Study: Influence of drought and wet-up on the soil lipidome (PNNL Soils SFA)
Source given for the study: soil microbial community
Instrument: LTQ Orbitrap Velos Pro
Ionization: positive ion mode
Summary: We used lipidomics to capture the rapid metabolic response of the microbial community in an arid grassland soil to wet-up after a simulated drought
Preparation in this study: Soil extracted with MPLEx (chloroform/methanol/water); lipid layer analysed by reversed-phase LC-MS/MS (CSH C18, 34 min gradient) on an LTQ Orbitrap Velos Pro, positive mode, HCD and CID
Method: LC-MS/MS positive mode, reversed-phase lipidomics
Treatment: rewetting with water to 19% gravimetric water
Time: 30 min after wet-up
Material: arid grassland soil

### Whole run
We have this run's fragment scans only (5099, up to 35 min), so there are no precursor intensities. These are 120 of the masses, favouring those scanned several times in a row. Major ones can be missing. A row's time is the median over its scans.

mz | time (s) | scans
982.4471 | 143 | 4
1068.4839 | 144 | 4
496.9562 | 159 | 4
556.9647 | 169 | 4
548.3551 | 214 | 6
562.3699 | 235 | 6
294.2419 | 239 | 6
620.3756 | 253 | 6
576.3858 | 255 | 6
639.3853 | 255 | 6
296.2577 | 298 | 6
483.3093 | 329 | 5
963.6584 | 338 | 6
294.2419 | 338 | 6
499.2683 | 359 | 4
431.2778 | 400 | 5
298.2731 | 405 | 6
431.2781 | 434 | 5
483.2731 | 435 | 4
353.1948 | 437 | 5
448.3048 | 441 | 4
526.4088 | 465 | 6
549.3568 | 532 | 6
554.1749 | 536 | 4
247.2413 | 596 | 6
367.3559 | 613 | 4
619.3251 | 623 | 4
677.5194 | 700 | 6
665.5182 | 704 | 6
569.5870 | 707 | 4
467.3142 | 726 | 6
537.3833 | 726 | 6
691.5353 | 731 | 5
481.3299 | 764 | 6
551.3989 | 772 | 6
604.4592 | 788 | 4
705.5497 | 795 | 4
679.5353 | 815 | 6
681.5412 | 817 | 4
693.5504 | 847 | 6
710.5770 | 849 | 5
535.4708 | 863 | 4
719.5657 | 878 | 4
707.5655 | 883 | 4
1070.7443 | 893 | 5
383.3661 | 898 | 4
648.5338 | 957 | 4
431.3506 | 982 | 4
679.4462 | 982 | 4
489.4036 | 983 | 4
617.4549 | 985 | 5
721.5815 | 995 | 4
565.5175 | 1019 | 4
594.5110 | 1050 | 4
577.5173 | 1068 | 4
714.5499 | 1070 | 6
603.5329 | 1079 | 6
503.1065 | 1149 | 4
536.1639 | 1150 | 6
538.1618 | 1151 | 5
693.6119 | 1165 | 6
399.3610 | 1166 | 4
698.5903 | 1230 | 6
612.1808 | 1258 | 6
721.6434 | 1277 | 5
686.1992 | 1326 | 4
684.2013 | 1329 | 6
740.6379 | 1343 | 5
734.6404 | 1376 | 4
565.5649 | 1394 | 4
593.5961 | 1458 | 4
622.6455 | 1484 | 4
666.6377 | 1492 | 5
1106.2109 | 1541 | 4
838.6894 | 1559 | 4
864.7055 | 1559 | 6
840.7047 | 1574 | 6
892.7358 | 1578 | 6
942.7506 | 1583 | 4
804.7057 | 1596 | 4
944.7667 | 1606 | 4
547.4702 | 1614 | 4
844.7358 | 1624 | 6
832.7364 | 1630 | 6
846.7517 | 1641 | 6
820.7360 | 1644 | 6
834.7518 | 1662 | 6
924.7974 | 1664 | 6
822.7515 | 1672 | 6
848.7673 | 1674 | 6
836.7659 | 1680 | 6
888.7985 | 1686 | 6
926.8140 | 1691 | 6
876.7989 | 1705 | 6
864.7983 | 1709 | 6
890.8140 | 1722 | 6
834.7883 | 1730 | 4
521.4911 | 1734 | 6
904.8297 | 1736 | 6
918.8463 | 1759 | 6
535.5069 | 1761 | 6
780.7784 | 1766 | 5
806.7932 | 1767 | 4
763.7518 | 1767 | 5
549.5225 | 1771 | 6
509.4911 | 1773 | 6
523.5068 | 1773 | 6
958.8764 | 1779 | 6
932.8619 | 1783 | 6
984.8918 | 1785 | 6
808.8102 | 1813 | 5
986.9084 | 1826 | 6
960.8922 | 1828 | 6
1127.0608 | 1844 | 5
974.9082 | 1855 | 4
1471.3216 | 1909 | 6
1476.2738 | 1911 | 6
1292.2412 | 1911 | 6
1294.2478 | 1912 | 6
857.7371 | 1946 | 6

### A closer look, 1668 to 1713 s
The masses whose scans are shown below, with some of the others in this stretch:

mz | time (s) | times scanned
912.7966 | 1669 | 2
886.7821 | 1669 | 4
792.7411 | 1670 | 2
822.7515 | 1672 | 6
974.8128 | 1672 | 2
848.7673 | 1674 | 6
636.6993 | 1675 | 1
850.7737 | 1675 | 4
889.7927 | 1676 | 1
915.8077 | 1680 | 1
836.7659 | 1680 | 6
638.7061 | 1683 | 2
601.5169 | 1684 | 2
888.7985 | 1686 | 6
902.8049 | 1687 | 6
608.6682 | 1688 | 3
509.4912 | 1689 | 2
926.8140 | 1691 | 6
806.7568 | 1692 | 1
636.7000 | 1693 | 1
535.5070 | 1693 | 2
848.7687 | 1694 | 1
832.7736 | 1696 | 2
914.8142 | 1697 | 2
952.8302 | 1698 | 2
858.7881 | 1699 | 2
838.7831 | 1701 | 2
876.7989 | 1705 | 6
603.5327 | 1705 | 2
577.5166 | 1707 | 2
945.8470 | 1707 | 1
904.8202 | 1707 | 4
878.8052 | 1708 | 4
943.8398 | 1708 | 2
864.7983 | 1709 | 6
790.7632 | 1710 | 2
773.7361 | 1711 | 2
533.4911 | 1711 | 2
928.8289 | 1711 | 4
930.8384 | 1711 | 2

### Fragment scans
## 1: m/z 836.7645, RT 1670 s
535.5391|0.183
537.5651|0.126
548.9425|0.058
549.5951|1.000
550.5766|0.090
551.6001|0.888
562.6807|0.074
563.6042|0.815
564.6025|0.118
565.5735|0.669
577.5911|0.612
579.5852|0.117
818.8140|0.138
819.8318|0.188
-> Composition C52H102NO6+; not identified further. Confidence 0.97. Likely class: Glycerolipids. This scan alone may not settle the call.
Fragment ions:
  577.5911 C39H77O2+
  549.5951 C38H77O+

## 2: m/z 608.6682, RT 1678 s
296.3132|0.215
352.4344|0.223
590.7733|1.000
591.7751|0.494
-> Ion formula probably C41H86NO+. This scan alone may not settle the call.

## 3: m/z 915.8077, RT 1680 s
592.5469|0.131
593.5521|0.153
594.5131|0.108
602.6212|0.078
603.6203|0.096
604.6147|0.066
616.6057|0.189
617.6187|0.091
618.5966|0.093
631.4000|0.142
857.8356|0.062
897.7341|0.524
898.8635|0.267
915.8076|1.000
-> Ion formula probably C57H107N2O6+. This ion alone may not settle the call.

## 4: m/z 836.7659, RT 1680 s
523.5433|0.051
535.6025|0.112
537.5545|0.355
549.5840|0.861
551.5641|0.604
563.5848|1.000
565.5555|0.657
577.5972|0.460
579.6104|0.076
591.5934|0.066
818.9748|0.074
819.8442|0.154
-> Ion formula probably C52H102NO6+. Confidence 0.62.
Fragment ions:
  565.5555 C37H73O3+
  523.5433 C35H71O2+

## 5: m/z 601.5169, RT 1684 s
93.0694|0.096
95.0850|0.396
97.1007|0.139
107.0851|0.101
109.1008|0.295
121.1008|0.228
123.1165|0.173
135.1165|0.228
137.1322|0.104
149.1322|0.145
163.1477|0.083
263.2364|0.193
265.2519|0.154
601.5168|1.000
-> Ion formula probably C39H69O4+. Confidence 0.85.
Fragment ions:
  601.5168 C39H69O4+ precursor
  265.2519 C18H33O+
  263.2364 C18H31O+
  163.1477 C12H19+
  149.1322 C11H17+
  137.1322 C10H17+
  135.1165 C10H15+
  123.1165 C9H15+
  121.1008 C9H13+
  109.1008 C8H13+
  107.0851 C8H11+
  97.1007 C7H13+
  95.0850 C7H11+
  93.0694 C7H9+

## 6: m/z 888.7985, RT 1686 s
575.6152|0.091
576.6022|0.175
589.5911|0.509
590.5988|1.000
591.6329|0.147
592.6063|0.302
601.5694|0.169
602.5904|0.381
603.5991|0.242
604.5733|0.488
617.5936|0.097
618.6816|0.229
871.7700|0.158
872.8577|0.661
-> Ion formula probably C56H106NO6+.

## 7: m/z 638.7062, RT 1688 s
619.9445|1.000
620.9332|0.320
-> Reads as inorganic or metal-containing ion. This scan alone may not settle the call. Confidence 0.78.

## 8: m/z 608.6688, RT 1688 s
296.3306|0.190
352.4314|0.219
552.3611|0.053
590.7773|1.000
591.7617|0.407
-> Reads as inorganic or metal-containing ion. Confidence 0.80.

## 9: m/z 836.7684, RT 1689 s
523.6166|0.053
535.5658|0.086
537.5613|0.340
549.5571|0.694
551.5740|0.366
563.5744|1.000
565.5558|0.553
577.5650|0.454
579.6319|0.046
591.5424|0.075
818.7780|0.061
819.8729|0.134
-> Ion formula probably C52H102NO6+.
Fragment ions:
  565.5558 C37H73O3+
  563.5744 C38H75O2+
  551.5740 C37H75O2+
  549.5571 C37H73O2+
  537.5613 C36H73O2+

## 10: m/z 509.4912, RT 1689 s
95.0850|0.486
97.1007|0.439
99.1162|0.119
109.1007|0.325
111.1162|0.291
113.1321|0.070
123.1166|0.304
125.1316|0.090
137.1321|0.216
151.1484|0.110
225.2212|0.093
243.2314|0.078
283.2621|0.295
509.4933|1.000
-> Ion formula probably C33H65O3+. Confidence 0.66.
Fragment ions:
  509.4933 C33H65O3+ precursor
  283.2621 C18H35O2+
  243.2314 C15H31O2+
  225.2212 C15H29O+
  151.1484 C11H19+
  137.1321 C10H17+
  125.1316 C9H17+
  123.1166 C9H15+
  113.1321 C8H17+
  111.1162 C8H15+
  109.1007 C8H13+
  99.1162 C7H15+
  97.1007 C7H13+
  95.0850 C7H11+

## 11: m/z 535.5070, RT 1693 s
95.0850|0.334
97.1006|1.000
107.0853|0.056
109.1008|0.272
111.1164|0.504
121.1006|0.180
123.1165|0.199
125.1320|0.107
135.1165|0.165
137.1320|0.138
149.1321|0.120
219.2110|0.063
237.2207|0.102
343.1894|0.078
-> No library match. Candidate ion formulas, none certain: C35H67O3+, score 0.88. If C35H67O3+: assigned product ions: 237.2207 C16H29O+, 219.2110 C16H27+, 149.1321 C11H17+, 137.1320 C10H17+, 135.1165 C10H15+, 125.1320 C9H17+, 123.1165 C9H15+, 121.1006 C9H13+, 111.1164 C8H15+, 109.1008 C8H13+, 107.0853 C8H11+, 97.1006 C7H13+, 95.0850 C7H11+.

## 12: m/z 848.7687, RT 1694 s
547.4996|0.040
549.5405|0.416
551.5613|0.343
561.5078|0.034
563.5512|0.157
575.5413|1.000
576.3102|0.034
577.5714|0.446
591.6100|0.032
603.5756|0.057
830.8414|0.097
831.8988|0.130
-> Ion formula probably C53H102NO6+.

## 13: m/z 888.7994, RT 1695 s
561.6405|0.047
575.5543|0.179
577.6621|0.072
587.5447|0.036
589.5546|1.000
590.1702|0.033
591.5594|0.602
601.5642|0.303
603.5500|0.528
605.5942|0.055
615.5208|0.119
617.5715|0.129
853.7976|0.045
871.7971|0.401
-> Composition C56H106NO6+; not identified further. This scan alone may not settle the call. Confidence 0.95.
Fragment ions:
  871.7971 C56H105NO5+•
  617.5715 C37H77O6+
  615.5208 C39H69NO4+•
  589.5546 C39H73O3+
  577.6621 C41H85+

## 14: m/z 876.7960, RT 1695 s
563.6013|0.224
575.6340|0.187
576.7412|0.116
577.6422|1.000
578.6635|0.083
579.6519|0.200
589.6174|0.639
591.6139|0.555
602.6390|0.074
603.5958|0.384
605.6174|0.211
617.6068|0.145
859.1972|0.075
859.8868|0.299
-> Composition C55H106NO6+; not identified further. This scan alone may not settle the call.

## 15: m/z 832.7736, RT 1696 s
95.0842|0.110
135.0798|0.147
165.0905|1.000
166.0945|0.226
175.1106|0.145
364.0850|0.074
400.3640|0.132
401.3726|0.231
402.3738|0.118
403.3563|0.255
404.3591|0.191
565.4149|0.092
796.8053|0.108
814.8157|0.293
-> Ion formula probably C53H102NO5+.
Fragment ions:
  403.3563 C27H47O2+
  402.3738 C27H48NO+
  175.1106 C12H15O+
  165.0905 C10H13O2+
  135.0798 C9H11O+

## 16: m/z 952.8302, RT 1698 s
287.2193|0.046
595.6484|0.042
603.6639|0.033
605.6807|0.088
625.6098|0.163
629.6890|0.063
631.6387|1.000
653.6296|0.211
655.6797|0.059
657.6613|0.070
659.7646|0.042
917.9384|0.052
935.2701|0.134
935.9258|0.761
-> Ion formula probably C61H110NO6+. Confidence 0.79.
Fragment ions:
  631.6387 C43H83O2+
  625.6098 C40H81O4+

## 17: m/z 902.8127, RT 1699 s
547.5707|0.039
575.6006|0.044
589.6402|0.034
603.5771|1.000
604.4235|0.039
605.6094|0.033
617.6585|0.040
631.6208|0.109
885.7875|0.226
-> Composition C57H108NO6+; not identified further.

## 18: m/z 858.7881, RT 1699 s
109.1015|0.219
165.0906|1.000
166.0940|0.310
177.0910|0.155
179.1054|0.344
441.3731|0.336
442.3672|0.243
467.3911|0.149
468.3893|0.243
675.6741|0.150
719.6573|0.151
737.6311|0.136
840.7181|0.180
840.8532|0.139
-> Ion formula probably C55H104NO5+.

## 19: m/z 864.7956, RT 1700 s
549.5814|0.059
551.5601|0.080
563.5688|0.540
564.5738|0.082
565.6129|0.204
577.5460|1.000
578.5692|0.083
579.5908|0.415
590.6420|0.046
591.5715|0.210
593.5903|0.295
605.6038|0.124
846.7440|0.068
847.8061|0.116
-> Composition C54H106NO6+; not identified further. This scan alone may not settle the call.

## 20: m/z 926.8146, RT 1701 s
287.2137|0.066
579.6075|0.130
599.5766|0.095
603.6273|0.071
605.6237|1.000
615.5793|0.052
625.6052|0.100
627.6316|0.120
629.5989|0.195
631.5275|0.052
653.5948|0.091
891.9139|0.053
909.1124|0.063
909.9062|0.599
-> Ion formula probably C59H108NO6+.
Fragment ions:
  631.5275 C40H71O5+
  627.6316 C43H81NO+•
  605.6237 C41H81O2+
  599.5766 C41H75O2+
  579.6075 C39H79O2+

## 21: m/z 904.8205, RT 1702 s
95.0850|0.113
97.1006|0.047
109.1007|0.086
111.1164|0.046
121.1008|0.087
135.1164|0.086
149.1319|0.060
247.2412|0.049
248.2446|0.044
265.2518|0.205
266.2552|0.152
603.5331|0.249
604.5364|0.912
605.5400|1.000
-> Composition C57H108NO6+; not identified further. What was isolated is the M+2 isotope of that ion.

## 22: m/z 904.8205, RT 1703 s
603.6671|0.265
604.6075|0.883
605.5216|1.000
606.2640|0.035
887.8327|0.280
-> Ion formula probably C57H108NO6+. What was isolated is the M+2 isotope of that ion.

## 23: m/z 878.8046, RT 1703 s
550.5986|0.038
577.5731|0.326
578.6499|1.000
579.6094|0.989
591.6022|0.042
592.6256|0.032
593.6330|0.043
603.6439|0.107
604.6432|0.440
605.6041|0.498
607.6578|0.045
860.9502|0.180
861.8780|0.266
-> Ion formula probably C55H106NO6+. What was isolated is the M+2 isotope of that ion.

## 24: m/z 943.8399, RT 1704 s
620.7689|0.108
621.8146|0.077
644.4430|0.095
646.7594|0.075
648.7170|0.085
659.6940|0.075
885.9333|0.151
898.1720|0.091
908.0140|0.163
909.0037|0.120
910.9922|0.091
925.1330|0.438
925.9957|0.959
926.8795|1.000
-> Ion formula probably C59H111N2O6+. This ion alone may not settle the call.

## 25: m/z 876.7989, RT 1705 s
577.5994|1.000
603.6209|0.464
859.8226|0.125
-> Ion formula probably C55H106NO6+. This scan alone may not settle the call.

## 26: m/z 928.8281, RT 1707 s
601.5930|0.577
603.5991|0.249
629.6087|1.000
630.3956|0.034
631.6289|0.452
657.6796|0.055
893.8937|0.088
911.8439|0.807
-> Ion formula probably C59H110NO6+. This scan alone may not settle the call. Confidence 0.72.
Fragment ions:
  601.5930 C41H77O2+

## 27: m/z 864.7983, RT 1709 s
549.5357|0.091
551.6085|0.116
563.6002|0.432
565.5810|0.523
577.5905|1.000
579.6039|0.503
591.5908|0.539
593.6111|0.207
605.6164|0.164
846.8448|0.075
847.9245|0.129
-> Ion formula probably C54H106NO6+. Confidence 0.74.
Fragment ions:
  579.6039 C39H79O2+
  577.5905 C39H77O2+
  551.6085 C38H79O+

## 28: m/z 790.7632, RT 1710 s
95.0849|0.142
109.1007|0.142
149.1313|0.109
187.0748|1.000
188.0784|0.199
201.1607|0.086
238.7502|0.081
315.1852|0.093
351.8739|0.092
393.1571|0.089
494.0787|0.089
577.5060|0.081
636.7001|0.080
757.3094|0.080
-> Ion formula probably C51H100NO4+. This scan alone may not settle the call.

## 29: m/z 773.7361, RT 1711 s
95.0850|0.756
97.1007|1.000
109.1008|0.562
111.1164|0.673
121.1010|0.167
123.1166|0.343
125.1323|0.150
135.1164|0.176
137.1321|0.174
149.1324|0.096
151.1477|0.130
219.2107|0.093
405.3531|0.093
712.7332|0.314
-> Ion formula probably C51H97O4+. Confidence 0.68.
Fragment ions:
  219.2107 C16H27+
  151.1477 C11H19+
  149.1324 C11H17+
  137.1321 C10H17+
  135.1164 C10H15+
  125.1323 C9H17+
  123.1166 C9H15+
  121.1010 C9H13+
  111.1164 C8H15+
  109.1008 C8H13+
  97.1007 C7H13+
  95.0850 C7H11+

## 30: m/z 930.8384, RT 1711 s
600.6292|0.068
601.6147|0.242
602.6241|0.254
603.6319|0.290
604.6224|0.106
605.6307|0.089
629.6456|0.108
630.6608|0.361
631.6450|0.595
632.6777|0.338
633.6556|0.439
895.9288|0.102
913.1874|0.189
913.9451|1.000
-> Ion formula probably C59H110NO6+. What was isolated is the M+2 isotope of that ion.

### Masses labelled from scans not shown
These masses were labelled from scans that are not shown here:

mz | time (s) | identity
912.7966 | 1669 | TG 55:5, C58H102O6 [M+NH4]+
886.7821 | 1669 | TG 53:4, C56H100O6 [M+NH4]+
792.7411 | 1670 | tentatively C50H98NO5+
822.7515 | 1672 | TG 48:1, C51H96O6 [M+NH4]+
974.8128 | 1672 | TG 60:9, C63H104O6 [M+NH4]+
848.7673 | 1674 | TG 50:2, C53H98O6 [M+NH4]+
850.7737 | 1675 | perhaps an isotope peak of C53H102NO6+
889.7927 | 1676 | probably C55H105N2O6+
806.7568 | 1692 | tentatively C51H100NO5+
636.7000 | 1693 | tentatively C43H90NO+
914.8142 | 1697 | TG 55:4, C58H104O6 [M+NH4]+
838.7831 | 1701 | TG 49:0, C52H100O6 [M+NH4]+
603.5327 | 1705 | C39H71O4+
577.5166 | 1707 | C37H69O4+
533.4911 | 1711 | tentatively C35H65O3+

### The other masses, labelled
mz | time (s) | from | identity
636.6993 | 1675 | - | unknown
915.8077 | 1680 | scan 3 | tentatively C57H107N2O6+
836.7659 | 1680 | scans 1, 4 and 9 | probably C52H102NO6+
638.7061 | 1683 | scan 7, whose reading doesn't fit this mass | unknown
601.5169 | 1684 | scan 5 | tentatively C39H69O4+
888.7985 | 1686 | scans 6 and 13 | tentatively C56H106NO6+
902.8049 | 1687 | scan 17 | probably C57H108NO6+
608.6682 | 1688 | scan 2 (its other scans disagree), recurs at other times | tentatively C41H86NO+ (perhaps background, or a peak's tail)
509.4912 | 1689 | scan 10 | tentatively C33H65O3+
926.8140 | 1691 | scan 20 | tentatively C59H108NO6+
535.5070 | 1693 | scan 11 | unknown
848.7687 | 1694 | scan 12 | tentatively C53H102NO6+
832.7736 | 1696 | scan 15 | tentatively C53H102NO5+
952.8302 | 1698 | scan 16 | tentatively C61H110NO6+
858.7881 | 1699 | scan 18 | tentatively C55H104NO5+
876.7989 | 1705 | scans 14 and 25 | probably C55H106NO6+
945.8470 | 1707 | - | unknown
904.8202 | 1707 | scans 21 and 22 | perhaps an isotope peak of C57H108NO6+
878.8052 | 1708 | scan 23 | perhaps an isotope peak of C55H106NO6+
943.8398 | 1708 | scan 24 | tentatively C59H111N2O6+
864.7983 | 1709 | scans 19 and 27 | probably C54H106NO6+
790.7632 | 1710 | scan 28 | tentatively C51H100NO4+
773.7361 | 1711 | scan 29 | tentatively C51H97O4+
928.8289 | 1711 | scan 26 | tentatively C59H110NO6+
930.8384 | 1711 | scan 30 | perhaps an isotope peak of C59H110NO6+